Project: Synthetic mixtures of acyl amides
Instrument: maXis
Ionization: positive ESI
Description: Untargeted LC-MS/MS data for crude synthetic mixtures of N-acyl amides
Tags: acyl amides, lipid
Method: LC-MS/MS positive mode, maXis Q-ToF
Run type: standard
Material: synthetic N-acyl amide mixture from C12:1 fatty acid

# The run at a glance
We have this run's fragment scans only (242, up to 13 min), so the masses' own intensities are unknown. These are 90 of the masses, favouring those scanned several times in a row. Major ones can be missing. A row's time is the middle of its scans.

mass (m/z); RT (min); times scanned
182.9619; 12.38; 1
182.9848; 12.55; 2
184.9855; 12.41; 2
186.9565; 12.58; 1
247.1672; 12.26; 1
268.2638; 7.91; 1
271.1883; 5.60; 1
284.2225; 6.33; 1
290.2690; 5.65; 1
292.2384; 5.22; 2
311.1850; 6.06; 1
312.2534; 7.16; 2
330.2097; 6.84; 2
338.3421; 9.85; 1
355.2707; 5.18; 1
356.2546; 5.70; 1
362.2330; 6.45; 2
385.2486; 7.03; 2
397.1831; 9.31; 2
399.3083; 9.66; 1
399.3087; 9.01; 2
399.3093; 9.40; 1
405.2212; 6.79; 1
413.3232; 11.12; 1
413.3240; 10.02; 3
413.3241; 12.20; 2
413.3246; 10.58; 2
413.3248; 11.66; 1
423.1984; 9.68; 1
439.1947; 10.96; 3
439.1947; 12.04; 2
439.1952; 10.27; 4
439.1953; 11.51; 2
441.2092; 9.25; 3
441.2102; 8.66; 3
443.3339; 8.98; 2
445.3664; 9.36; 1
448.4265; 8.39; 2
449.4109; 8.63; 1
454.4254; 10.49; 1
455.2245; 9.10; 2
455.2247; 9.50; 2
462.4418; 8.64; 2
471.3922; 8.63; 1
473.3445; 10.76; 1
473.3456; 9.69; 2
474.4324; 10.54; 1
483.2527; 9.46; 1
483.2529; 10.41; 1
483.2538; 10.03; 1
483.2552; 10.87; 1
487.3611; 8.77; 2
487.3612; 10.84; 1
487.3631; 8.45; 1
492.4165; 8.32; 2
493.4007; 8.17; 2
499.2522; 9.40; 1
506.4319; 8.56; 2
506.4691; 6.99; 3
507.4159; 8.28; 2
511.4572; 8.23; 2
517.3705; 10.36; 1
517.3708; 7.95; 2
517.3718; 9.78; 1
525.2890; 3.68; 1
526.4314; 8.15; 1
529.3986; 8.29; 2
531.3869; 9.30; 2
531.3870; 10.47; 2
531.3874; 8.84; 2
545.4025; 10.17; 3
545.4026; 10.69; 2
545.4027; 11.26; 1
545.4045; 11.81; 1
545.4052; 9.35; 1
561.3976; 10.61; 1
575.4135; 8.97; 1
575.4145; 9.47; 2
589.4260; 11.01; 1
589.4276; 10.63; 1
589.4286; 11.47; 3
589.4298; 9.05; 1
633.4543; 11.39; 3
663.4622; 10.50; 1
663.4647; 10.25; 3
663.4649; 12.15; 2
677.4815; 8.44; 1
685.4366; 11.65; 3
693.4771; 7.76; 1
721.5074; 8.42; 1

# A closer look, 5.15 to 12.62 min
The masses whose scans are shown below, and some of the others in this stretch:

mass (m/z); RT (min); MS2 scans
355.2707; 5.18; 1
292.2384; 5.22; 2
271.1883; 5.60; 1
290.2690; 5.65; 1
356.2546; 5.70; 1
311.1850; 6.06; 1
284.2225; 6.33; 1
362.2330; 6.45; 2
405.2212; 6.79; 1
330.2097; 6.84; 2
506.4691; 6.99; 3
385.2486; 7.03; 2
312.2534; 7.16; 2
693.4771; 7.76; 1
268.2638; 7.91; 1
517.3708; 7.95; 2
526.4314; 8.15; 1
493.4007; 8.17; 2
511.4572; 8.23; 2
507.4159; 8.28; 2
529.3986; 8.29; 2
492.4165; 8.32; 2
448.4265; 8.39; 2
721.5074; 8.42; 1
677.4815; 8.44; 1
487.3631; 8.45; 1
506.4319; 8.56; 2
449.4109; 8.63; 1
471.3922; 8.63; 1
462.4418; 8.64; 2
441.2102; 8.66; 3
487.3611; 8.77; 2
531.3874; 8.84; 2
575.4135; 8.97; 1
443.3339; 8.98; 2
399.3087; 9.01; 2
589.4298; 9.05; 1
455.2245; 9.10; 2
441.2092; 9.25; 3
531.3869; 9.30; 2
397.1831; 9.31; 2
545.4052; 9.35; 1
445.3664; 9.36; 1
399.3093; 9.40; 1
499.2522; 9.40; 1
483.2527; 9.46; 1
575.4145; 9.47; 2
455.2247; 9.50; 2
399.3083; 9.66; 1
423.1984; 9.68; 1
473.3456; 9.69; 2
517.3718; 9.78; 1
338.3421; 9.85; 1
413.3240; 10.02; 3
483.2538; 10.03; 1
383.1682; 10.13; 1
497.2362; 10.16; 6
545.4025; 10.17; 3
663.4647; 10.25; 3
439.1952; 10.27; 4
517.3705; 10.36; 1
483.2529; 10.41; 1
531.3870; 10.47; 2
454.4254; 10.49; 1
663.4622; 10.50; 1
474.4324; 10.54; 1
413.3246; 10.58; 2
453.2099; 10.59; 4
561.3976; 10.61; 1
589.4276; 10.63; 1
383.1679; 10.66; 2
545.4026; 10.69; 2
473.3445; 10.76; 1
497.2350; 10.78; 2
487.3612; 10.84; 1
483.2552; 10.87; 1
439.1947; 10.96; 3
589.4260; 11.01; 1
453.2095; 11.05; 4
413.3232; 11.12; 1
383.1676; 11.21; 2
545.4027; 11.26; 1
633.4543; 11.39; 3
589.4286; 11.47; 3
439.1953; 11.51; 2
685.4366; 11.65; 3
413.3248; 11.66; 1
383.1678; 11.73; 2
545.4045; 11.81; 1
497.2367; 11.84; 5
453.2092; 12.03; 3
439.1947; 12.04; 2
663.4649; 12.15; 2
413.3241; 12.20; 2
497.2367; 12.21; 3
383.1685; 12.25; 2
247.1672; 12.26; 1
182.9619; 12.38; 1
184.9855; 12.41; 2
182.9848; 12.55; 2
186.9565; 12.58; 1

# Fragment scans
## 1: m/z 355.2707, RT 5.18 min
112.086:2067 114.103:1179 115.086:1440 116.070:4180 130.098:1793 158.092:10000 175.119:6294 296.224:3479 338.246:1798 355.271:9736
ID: Likely formula C18H34N4O3 ([M+H]+, ion C18H35N4O3+). Likely class: Carboxylic acids and derivatives.
Fragment ions:
- 112.086 C5H10N3+
- 114.103 C5H12N3+
- 115.086 C5H11N2O+
- 116.070 C5H10NO2+
- 130.098 C5H12N3O+
- 158.092 C6H12N3O2+ (C12H23NO lost)
- 175.119 C6H15N4O2+ (C12H20O lost)
- 355.271 precursor

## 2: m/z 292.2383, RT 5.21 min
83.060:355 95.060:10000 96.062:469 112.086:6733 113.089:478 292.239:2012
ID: Likely formula C17H29N3O ([M+H]+, ion C17H30N3O+).
Fragment ions:
- 95.060 C5H7N2+ (C12H23NO lost)
- 112.086 C5H10N3+ (C12H20O lost)
- 292.239 precursor

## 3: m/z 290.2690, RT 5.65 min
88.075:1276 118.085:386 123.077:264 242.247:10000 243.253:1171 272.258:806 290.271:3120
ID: Likely formula C16H35NO3 ([M+H]+, ion C16H36NO3+).
Fragment ions:
- 88.075 C4H10NO+
- 242.247 C15H32NO+ (CH4O2 lost)
- 272.258 C16H34NO2+ (H2O lost)
- 290.271 precursor
Structure candidates for C16H35NO3 [M+H]+, most likely first:
- N,N-bis(2-hydroxyethyl)dodecan-1-amine oxide, CCCCCCCCCCCC[N+]([O-])(CCO)CCO: 46%
- not listed: 54%

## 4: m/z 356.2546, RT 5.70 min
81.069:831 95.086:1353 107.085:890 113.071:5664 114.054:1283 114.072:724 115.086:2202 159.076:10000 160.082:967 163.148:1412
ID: FA 12:1 amide of citrulline, C18H33N3O4, [M+H]+ (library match).
Fragment ions:
- 81.069 C6H9+
- 95.086 C7H11+
- 107.085 C8H11+
- 113.071 C5H9N2O+
- 114.054 C5H8NO2+
- 115.086 C5H11N2O+
- 159.076 C6H11N2O3+ (C12H23NO lost)
- 163.148 C12H19+ (C6H15N3O4 lost)

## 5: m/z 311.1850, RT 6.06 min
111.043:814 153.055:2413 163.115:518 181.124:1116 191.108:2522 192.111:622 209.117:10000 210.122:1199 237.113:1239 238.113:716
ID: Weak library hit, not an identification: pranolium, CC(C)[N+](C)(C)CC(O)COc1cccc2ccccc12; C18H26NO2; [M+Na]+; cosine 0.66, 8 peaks. Formula candidates: C17H27O5+ 0.43. Low-mass fragments fit 153.055 C8H9O3+.

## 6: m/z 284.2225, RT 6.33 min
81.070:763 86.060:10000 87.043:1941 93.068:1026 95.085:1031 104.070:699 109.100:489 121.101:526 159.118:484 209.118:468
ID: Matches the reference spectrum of FA 12:1 amide of gamma-aminobutyric acid: C16H29NO3, ion [M+H]+.
Fragment ions:
- 81.070 C6H9+
- 86.060 C4H8NO+ (C12H22O2 lost)
- 87.043 C4H7O2+ (C12H23NO lost)
- 95.085 C7H11+ (C9H19NO3 lost)
- 104.070 C4H10NO2+ (C12H20O lost)
- 121.101 C9H13+ (C7H17NO3 lost)

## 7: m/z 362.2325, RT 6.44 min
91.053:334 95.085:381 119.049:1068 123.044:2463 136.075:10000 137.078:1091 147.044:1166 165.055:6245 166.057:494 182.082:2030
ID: Likely formula C21H31NO4 ([M+H]+, ion C21H32NO4+). Likely class: Carboxylic acids and derivatives.
Fragment ions:
- 119.049 C8H7O+
- 136.075 C8H10NO+
- 147.044 C9H7O2+
- 165.055 C9H9O3+ (C12H23NO lost)
- 182.082 C9H12NO3+ (C12H20O lost)

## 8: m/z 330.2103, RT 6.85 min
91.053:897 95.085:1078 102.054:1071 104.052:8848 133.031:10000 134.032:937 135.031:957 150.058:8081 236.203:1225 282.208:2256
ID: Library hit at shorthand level: FA 12:1 amide of methionine | C17H31NO3S | [M+H]+.
Fragment ions:
- 95.085 C7H11+
- 102.054 C4H8NO2+
- 104.052 C4H10NS+
- 133.031 C5H9O2S+ (C12H23NO lost)
- 150.058 C5H12NO2S+ (C12H20O lost)

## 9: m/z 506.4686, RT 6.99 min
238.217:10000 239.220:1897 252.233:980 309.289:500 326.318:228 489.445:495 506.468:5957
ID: Formula candidates: C31H60N3O2+ 0.92. The first would be C31H59N3O2 as [M+H]+. Under C31H60N3O2+: peaks explained: 309.289 C19H37N2O+, 252.233 C16H30NO+, 238.217 C15H28NO+.

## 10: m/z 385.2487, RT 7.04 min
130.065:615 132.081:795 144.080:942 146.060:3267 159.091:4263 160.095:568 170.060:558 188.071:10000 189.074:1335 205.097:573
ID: Likely formula C23H32N2O3 ([M+H]+, ion C23H33N2O3+).
Fragment ions:
- 130.065 C9H8N+
- 132.081 C9H10N+
- 144.080 C10H10N+
- 146.060 C9H8NO+
- 159.091 C10H11N2+
- 170.060 C11H8NO+
- 188.071 C11H10NO2+ (C12H23NO lost)
- 205.097 C11H13N2O2+ (C12H20O lost)

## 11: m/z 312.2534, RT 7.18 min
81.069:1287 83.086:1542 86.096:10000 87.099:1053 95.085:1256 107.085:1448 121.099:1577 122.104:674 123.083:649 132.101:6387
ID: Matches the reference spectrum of FA 12:1 amide of leucine: C18H33NO3, ion [M+H]+. The chain is known only by its carbons and double bonds.
Fragment ions:
- 81.069 C6H9+
- 83.086 C6H11+
- 86.096 C5H12N+
- 95.085 C7H11+
- 107.085 C8H11+
- 132.101 C6H14NO2+ (C12H20O lost)

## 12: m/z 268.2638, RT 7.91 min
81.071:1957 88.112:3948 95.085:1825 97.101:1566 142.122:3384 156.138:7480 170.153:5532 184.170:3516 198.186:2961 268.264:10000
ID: Likely amylamine-C12:1, C=CCCCCCCCCCC(=O)NCCCCC or a close isomer (C17H33NO, [M+H]+). Likely class: Fatty Acyls.
Fragment ions:
- 81.071 C6H9+ (C11H25NO lost)
- 88.112 C5H14N+ (C12H20O lost)
- 95.085 C7H11+ (C10H23NO lost)
- 97.101 C7H13+ (C10H21NO lost)
- 142.122 C8H16NO+ (C9H18 lost)
- 156.138 C9H18NO+ (C8H16 lost)
- 170.153 C10H20NO+ (C7H14 lost)
- 184.170 C11H22NO+ (C6H12 lost)
- 268.264 precursor
Structure candidates for C17H33NO [M+H]+, most likely first:
- amylamine-C12:1, C=CCCCCCCCCCC(=O)NCCCCC: 48%
- C=CCCCCCCCC(=O)NCCCCCCC (in silico): 3%
- not listed: 49%

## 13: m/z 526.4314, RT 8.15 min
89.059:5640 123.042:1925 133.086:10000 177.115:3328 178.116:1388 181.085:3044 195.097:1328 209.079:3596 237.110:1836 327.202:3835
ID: The ion is C27H60NO8+. A better scan would help confirm this.
Fragment ions:
- 177.115 C11H15NO+•
- 327.202 C14H31O8+ (C13H29N lost)

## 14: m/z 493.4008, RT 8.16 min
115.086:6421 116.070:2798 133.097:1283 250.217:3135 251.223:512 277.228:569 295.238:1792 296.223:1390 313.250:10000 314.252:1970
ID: Formula candidates: C29H53N2O4+ 0.71. Under C29H53N2O4+: assigned product ions: 313.250 C17H33N2O3+, 295.238 C17H31N2O2+, 277.228 C17H29N2O+, 250.217 C16H28NO+, 133.097 C5H13N2O2+, 116.070 C5H10NO2+, 115.086 C5H11N2O+.

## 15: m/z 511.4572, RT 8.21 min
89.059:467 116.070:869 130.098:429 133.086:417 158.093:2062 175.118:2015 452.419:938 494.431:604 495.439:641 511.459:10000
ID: Likely formula C29H58N4O3 ([M+H]+, ion C29H59N4O3+).
Fragment ions:
- 116.070 C5H10NO2+
- 130.098 C5H12N3O+
- 158.093 C6H12N3O2+
- 175.118 C6H15N4O2+
- 452.419 C27H54N3O2+ (C2H5NO lost)
- 494.431 C29H56N3O3+ (NH3 lost)
- 511.459 precursor

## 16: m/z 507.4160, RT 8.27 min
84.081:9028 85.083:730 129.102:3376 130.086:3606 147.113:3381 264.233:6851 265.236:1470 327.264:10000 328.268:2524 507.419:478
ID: Likely formula C30H54N2O4 ([M+H]+, ion C30H55N2O4+).
Fragment ions:
- 84.081 C5H10N+
- 129.102 C6H13N2O+
- 130.086 C6H12NO2+
- 147.113 C6H15N2O2+
- 327.264 C18H35N2O3+ (C12H20O lost)
- 507.419 precursor
Structure candidates for C30H54N2O4 [M+H]+, most likely first:
- 2,6-bis[[(Z)-dodec-5-enoyl]amino]hexanoic acid, CCCCCCC=CCCCC(=O)NC(CCCCN=C(O)CCCC=CCCCCCC)C(=O)O: 46%
- not listed: 54%

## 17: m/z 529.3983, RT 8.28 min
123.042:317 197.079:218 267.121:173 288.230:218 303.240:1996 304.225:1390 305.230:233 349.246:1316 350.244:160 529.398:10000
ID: Comes out with scan 16, and together they fit one molecule, C30H54N2O4, as [M+H]+ there and [M+Na]+ here. So this ion is probably C30H54N2NaO4+.
Fragment ions:
- 303.240 C17H32N2NaO+
- 529.398 precursor

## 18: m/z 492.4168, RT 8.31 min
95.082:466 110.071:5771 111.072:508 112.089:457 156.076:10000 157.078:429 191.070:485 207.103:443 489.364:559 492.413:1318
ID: [M+H]+ of C29H53N3O3: CCCCCCCCCCCCCCCCCCCCCCC(=O)NC(Cc1ncc[nH]1)C(=O)O, or an isomer much like it.
Fragment ions:
- 110.071 C5H8N3+
- 156.076 C6H10N3O2+
- 191.070 C11H11O3+
- 492.413 precursor
Structure candidates for C29H53N3O3 [M+H]+, most likely first:
- CCCCCCCCCCCCCCCCCCCCCCC(=O)NC(Cc1ncc[nH]1)C(=O)O: 36%
- 3-(1H-imidazol-5-yl)-2-(tricosanoylamino)propanoic acid, CCCCCCCCCCCCCCCCCCCCCCC(=O)NC(Cc1cnc[nH]1)C(=O)O (in silico): 4%
- not listed: 60%

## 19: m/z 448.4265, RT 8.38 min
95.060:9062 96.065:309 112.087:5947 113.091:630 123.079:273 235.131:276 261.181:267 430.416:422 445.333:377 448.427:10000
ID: Likely formula C28H53N3O ([M+H]+, ion C28H54N3O+).
Fragment ions:
- 95.060 C5H7N2+
- 112.087 C5H10N3+
- 430.416 C28H52N3+ (H2O lost)
- 448.427 precursor
Structure candidates for C28H53N3O [M+H]+, most likely first:
- histamine-C23:0, CCCCCCCCCCCCCCCCCCCCCCC(=O)NCCc1ncc[nH]1: 10%
- not listed: 90%

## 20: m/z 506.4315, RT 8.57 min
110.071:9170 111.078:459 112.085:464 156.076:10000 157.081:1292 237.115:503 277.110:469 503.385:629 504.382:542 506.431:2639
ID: Likely CCCCCCCCCCCCCCCCCCCCCCCC(=O)NC(Cc1ncc[nH]1)C(=O)O or a close isomer (C30H55N3O3, [M+H]+). Likely class: Carboxylic acids and derivatives.
Fragment ions:
- 110.071 C5H8N3+
- 156.076 C6H10N3O2+
- 506.431 precursor
Structure candidates for C30H55N3O3 [M+H]+, most likely first:
- CCCCCCCCCCCCCCCCCCCCCCCC(=O)NC(Cc1ncc[nH]1)C(=O)O: 19%
- 3-(1H-imidazol-5-yl)-2-(tetracosanoylamino)propanoic acid, CCCCCCCCCCCCCCCCCCCCCCCC(=O)NC(Cc1cnc[nH]1)C(=O)O (in silico): 3%
- not listed: 78%

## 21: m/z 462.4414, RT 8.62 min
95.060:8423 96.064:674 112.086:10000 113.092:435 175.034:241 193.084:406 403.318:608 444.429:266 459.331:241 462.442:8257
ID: Likely formula C29H55N3O ([M+H]+, ion C29H56N3O+).
Fragment ions:
- 95.060 C5H7N2+
- 112.086 C5H10N3+
- 462.442 precursor
Structure candidates for C29H55N3O [M+H]+, most likely first:
- histamine-C24:0, CCCCCCCCCCCCCCCCCCCCCCCC(=O)NCCc1ncc[nH]1: 17%
- not listed: 83%

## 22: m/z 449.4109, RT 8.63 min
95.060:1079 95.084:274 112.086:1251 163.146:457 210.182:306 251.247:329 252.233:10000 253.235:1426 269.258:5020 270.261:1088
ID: Ion formula probably C28H53N2O2+.
Fragment ions:
- 95.060 C5H7N2+
- 252.233 C16H30NO+ (C12H23NO lost)
- 269.258 C16H33N2O+ (C12H20O lost)

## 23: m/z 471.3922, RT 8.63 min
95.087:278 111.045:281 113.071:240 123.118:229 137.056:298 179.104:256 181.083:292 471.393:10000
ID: Ion formula probably C28H52N2NaO2+. Another ion of the same compound would help confirm this.

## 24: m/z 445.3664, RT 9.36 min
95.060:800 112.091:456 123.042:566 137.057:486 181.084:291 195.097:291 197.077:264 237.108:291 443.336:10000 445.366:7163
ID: Ion formula probably C27H50NaO3+. Another ion of the same compound would help confirm this. Some main peaks are unassigned, so the spectrum may be mixed.

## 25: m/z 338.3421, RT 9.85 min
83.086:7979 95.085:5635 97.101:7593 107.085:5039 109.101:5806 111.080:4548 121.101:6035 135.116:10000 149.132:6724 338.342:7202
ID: Likely formula C22H43NO ([M+H]+, ion C22H44NO+).
Fragment ions:
- 83.086 C6H11+
- 95.085 C7H11+
- 97.101 C7H13+
- 107.085 C8H11+
- 109.101 C8H13+
- 111.080 C7H11O+
- 121.101 C9H13+
- 135.116 C10H15+
- 149.132 C11H17+
- 338.342 precursor

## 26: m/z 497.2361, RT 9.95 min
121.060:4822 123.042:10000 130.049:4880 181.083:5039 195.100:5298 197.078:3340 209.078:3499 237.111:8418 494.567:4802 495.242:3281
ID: Low-mass fragments fit 130.049 C5H8NO3+.

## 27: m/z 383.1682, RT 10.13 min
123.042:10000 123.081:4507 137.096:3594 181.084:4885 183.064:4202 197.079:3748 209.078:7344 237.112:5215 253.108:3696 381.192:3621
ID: Ion formula probably C17H28NaO8+. A better scan would help confirm this.

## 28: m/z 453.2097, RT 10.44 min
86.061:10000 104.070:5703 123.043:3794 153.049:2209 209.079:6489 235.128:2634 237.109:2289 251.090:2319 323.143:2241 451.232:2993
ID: Ion formula probably C21H34NaO9+. A better scan would help confirm this.

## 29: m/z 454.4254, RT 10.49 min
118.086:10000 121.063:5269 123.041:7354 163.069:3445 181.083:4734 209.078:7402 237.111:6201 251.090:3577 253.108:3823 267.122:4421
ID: Ion formula probably C28H56NO3+. Some main peaks are unassigned, so the spectrum may be mixed.

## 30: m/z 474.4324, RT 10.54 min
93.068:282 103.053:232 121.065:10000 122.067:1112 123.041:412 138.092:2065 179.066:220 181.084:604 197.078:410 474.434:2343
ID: Formula candidates: C31H56NO2+ 0.57. The first would be C31H55NO2 as [M+H]+. Under C31H56NO2+: fragments: 138.092 C8H12NO+, 121.065 C8H9O+.

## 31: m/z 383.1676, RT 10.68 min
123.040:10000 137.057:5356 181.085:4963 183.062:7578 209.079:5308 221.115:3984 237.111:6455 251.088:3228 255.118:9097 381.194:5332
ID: Likely formula C17H28O8 ([M+Na]+, ion C17H28NaO8+). A better scan would help confirm this.
Fragment ions:
- 183.062 C7H12NaO4+
- 221.115 C11H18NaO3+ (C6H10O5 lost)
- 251.088 C11H16NaO5+ (C6H12O3 lost)

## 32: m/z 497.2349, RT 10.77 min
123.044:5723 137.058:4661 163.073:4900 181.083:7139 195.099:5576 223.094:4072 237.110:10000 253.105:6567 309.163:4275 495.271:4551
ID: Ion formula probably C23H38NaO10+.
Fragment ions:
- 163.073 C8H12NaO2+
- 223.094 C10H16NaO4+
- 253.105 C11H18NaO5+

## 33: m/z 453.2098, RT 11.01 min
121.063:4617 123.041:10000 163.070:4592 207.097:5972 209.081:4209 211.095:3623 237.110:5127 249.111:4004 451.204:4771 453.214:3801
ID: Ion formula probably C21H34NaO9+.
Fragment ions:
- 211.095 C11H15O4+
- 249.111 C14H17O4+
- 453.214 precursor

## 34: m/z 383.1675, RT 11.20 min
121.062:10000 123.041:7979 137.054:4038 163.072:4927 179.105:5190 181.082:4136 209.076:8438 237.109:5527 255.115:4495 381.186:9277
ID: Likely formula C17H28O8 ([M+Na]+, ion C17H28NaO8+). A better scan would help confirm this.
Fragment ions:
- 121.062 C6H10NaO+
- 163.072 C8H12NaO2+
- 179.105 C11H15O2+

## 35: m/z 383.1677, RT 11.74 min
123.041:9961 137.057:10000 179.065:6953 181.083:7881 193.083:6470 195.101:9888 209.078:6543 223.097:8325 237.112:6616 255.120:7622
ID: Likely formula C17H28O8 ([M+Na]+, ion C17H28NaO8+). A better scan would help confirm this.
Fragment ions:
- 193.083 C9H14NaO3+ (C8H14O5 lost)
- 255.120 C11H20NaO5+ (C6H8O3 lost)

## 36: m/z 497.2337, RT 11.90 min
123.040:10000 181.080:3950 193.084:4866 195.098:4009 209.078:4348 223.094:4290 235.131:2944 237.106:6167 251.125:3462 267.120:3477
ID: Likely formula C23H38O10 ([M+Na]+, ion C23H38NaO10+). A better scan would help confirm this.
Fragment ions:
- 193.084 C9H14NaO3+
- 223.094 C10H16NaO4+
- 235.131 C12H20NaO3+
- 251.125 C12H20NaO4+
- 267.120 C12H20NaO5+

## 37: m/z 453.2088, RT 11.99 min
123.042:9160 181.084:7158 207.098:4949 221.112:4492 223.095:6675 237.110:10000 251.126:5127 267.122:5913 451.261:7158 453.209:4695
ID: Ion formula probably C21H34NaO9+. A better scan would help confirm this.
Fragment ions:
- 223.095 C12H15O4+
- 251.126 C14H19O4+
- 267.122 C14H19O5+ (C7H15NaO4 lost)
- 453.209 precursor

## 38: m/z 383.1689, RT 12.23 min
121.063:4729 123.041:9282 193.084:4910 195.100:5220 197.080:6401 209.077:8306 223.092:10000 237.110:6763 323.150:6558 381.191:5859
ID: Likely formula C17H28O8 ([M+Na]+, ion C17H28NaO8+). A better scan would help confirm this.
Fragment ions:
- 193.084 C9H14NaO3+ (C8H14O5 lost)

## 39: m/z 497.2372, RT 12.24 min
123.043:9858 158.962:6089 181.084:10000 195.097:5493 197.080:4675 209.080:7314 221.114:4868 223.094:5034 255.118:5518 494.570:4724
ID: Likely formula C23H38O10 ([M+Na]+, ion C23H38NaO10+). A better scan would help confirm this.
Fragment ions:
- 221.114 C11H18NaO3+
- 223.094 C10H16NaO4+
- 255.118 C20H15+

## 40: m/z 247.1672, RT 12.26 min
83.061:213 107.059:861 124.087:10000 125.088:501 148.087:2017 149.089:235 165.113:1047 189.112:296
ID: Ion formula probably C12H19N6+.
Fragment ions:
- 107.059 C6H7N2+ (C6H12N4 lost)
- 124.087 C6H10N3+ (C6H9N3 lost)
- 148.087 C8H10N3+ (C4H9N3 lost)
- 165.113 C8H13N4+ (C4H6N2 lost)

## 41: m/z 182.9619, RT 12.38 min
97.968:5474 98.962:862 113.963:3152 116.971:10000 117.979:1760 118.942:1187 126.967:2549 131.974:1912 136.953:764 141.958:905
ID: Reads as inorganic or metal-containing ion.

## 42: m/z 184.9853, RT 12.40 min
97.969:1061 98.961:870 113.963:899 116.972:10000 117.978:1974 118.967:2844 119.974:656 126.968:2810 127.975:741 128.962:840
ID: Reads as inorganic or metal-containing ion.

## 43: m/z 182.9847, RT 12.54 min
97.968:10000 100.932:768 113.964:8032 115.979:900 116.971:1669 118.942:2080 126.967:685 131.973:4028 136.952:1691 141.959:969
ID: Reads as inorganic or metal-containing ion.

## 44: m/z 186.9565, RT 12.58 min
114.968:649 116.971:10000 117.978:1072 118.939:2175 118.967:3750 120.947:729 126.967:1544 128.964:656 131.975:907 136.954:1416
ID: Reads as inorganic or metal-containing ion.

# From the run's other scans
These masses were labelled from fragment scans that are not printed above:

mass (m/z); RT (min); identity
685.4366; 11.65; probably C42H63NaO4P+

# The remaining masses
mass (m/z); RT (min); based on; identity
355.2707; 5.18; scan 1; probably C18H34N4O3 [M+H]+
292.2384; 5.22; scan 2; probably C17H29N3O [M+H]+
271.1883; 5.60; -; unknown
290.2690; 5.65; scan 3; probably C16H35NO3 [M+H]+
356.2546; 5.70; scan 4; putatively FA 12:1 amide of citrulline, C18H33N3O4 [M+H]+
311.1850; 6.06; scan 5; unknown
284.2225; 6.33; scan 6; putatively FA 12:1 amide of gamma-aminobutyric acid, C16H29NO3 [M+H]+
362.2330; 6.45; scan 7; probably C21H31NO4 [M+H]+
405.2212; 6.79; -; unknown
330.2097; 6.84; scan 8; putatively FA 12:1 amide of methionine, C17H31NO3S [M+H]+
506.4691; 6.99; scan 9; unknown
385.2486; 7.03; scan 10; probably C23H32N2O3 [M+H]+
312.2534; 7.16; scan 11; putatively FA 12:1 amide of leucine, C18H33NO3 [M+H]+
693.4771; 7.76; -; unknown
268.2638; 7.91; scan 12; likely amylamine-C12:1 or an isomer, C17H33NO [M+H]+
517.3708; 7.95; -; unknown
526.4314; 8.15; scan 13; probably C27H60NO8+
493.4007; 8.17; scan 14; unknown
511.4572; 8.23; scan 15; probably C29H58N4O3 [M+H]+
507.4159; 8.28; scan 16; probably C30H54N2O4 [M+H]+
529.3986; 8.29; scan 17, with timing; probably [M+Na]+ of the molecule that gives 507.4159 (C30H54N2O4)
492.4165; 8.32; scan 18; CCCCCCCCCCCCCCCCCCCCCCC(=O)NC(Cc1ncc[nH]1)C(=O)O or an isomer, C29H53N3O3 [M+H]+
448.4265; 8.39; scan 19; probably C28H53N3O [M+H]+
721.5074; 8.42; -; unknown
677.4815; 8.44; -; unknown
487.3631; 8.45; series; likely a PEG-type polymer or detergent, one of a series with steps of C2H4O
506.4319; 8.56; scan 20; likely CCCCCCCCCCCCCCCCCCCCCCCC(=O)NC(Cc1ncc[nH]1)C(=O)O or an isomer, C30H55N3O3 [M+H]+
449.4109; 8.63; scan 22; tentatively C28H53N2O2+
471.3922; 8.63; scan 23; tentatively C28H52N2NaO2+
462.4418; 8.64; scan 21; probably C29H55N3O [M+H]+
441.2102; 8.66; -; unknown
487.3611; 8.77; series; likely a PEG-type polymer or detergent, one of a series with steps of C2H4O
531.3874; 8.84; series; likely a PEG-type polymer or detergent, one of a series with steps of C2H4O
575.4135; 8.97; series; likely a PEG-type polymer or detergent, one of a series with steps of C2H4O
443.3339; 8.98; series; likely a PEG-type polymer or detergent, one of a series with steps of C2H4O
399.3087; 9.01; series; likely a PEG-type polymer or detergent, one of a series with steps of C2H4O
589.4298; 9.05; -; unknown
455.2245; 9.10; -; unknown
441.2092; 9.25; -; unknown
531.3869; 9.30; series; likely a PEG-type polymer or detergent, one of a series with steps of C2H4O
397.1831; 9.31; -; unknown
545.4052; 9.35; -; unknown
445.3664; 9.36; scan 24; tentatively C27H50NaO3+ (the spectrum may be mixed)
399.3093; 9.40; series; likely a PEG-type polymer or detergent, one of a series with steps of C2H4O
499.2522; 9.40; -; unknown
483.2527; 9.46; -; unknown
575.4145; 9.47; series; likely a PEG-type polymer or detergent, one of a series with steps of C2H4O
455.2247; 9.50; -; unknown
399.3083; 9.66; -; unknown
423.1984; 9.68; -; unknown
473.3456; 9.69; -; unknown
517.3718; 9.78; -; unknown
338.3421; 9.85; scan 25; probably C22H43NO [M+H]+
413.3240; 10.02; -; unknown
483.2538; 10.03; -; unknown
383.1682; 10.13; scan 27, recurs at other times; tentatively C17H28NaO8+ (perhaps background, or a peak's tail)
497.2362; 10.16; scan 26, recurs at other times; unknown (perhaps background, or a peak's tail)
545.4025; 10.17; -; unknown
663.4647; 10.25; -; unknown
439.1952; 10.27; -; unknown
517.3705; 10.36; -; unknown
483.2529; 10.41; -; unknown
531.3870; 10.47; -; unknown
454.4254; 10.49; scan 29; tentatively C28H56NO3+ (the spectrum may be mixed)
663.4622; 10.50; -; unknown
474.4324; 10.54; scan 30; unknown
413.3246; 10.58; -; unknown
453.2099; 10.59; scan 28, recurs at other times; tentatively C21H34NaO9+ (perhaps background, or a peak's tail)
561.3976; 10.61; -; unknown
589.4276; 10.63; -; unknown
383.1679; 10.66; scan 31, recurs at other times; probably C17H28O8 [M+Na]+ (perhaps background, or a peak's tail)
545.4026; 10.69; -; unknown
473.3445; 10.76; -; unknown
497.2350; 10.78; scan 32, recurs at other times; tentatively C23H38NaO10+ (perhaps background, or a peak's tail)
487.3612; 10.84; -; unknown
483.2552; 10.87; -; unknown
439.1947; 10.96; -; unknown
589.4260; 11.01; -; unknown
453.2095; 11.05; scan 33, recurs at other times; tentatively C21H34NaO9+ (perhaps background, or a peak's tail)
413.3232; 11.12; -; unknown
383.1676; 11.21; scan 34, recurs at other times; probably C17H28O8 [M+Na]+ (perhaps background, or a peak's tail)
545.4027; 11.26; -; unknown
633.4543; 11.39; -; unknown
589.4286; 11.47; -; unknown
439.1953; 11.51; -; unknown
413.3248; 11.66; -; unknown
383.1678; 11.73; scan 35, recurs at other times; probably C17H28O8 [M+Na]+ (perhaps background, or a peak's tail)
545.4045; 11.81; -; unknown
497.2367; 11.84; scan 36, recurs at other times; probably C23H38O10 [M+Na]+ (perhaps background, or a peak's tail)
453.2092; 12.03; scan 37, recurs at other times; tentatively C21H34NaO9+ (perhaps background, or a peak's tail)
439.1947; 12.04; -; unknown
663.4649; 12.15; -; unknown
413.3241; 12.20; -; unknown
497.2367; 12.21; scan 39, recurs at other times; probably C23H38O10 [M+Na]+ (perhaps background, or a peak's tail)
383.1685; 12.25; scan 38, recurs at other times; probably C17H28O8 [M+Na]+ (perhaps background, or a peak's tail)
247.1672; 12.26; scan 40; tentatively C12H19N6+
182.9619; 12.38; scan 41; probably an inorganic or metal-containing ion
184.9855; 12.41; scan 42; probably an inorganic or metal-containing ion
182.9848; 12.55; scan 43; probably an inorganic or metal-containing ion
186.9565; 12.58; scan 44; probably an inorganic or metal-containing ion

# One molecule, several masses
- At 8.28 min, 2 masses probably come from one molecule, C30H54N2O4: 507.4159 [M+H]+ and 529.3986 [M+Na]+.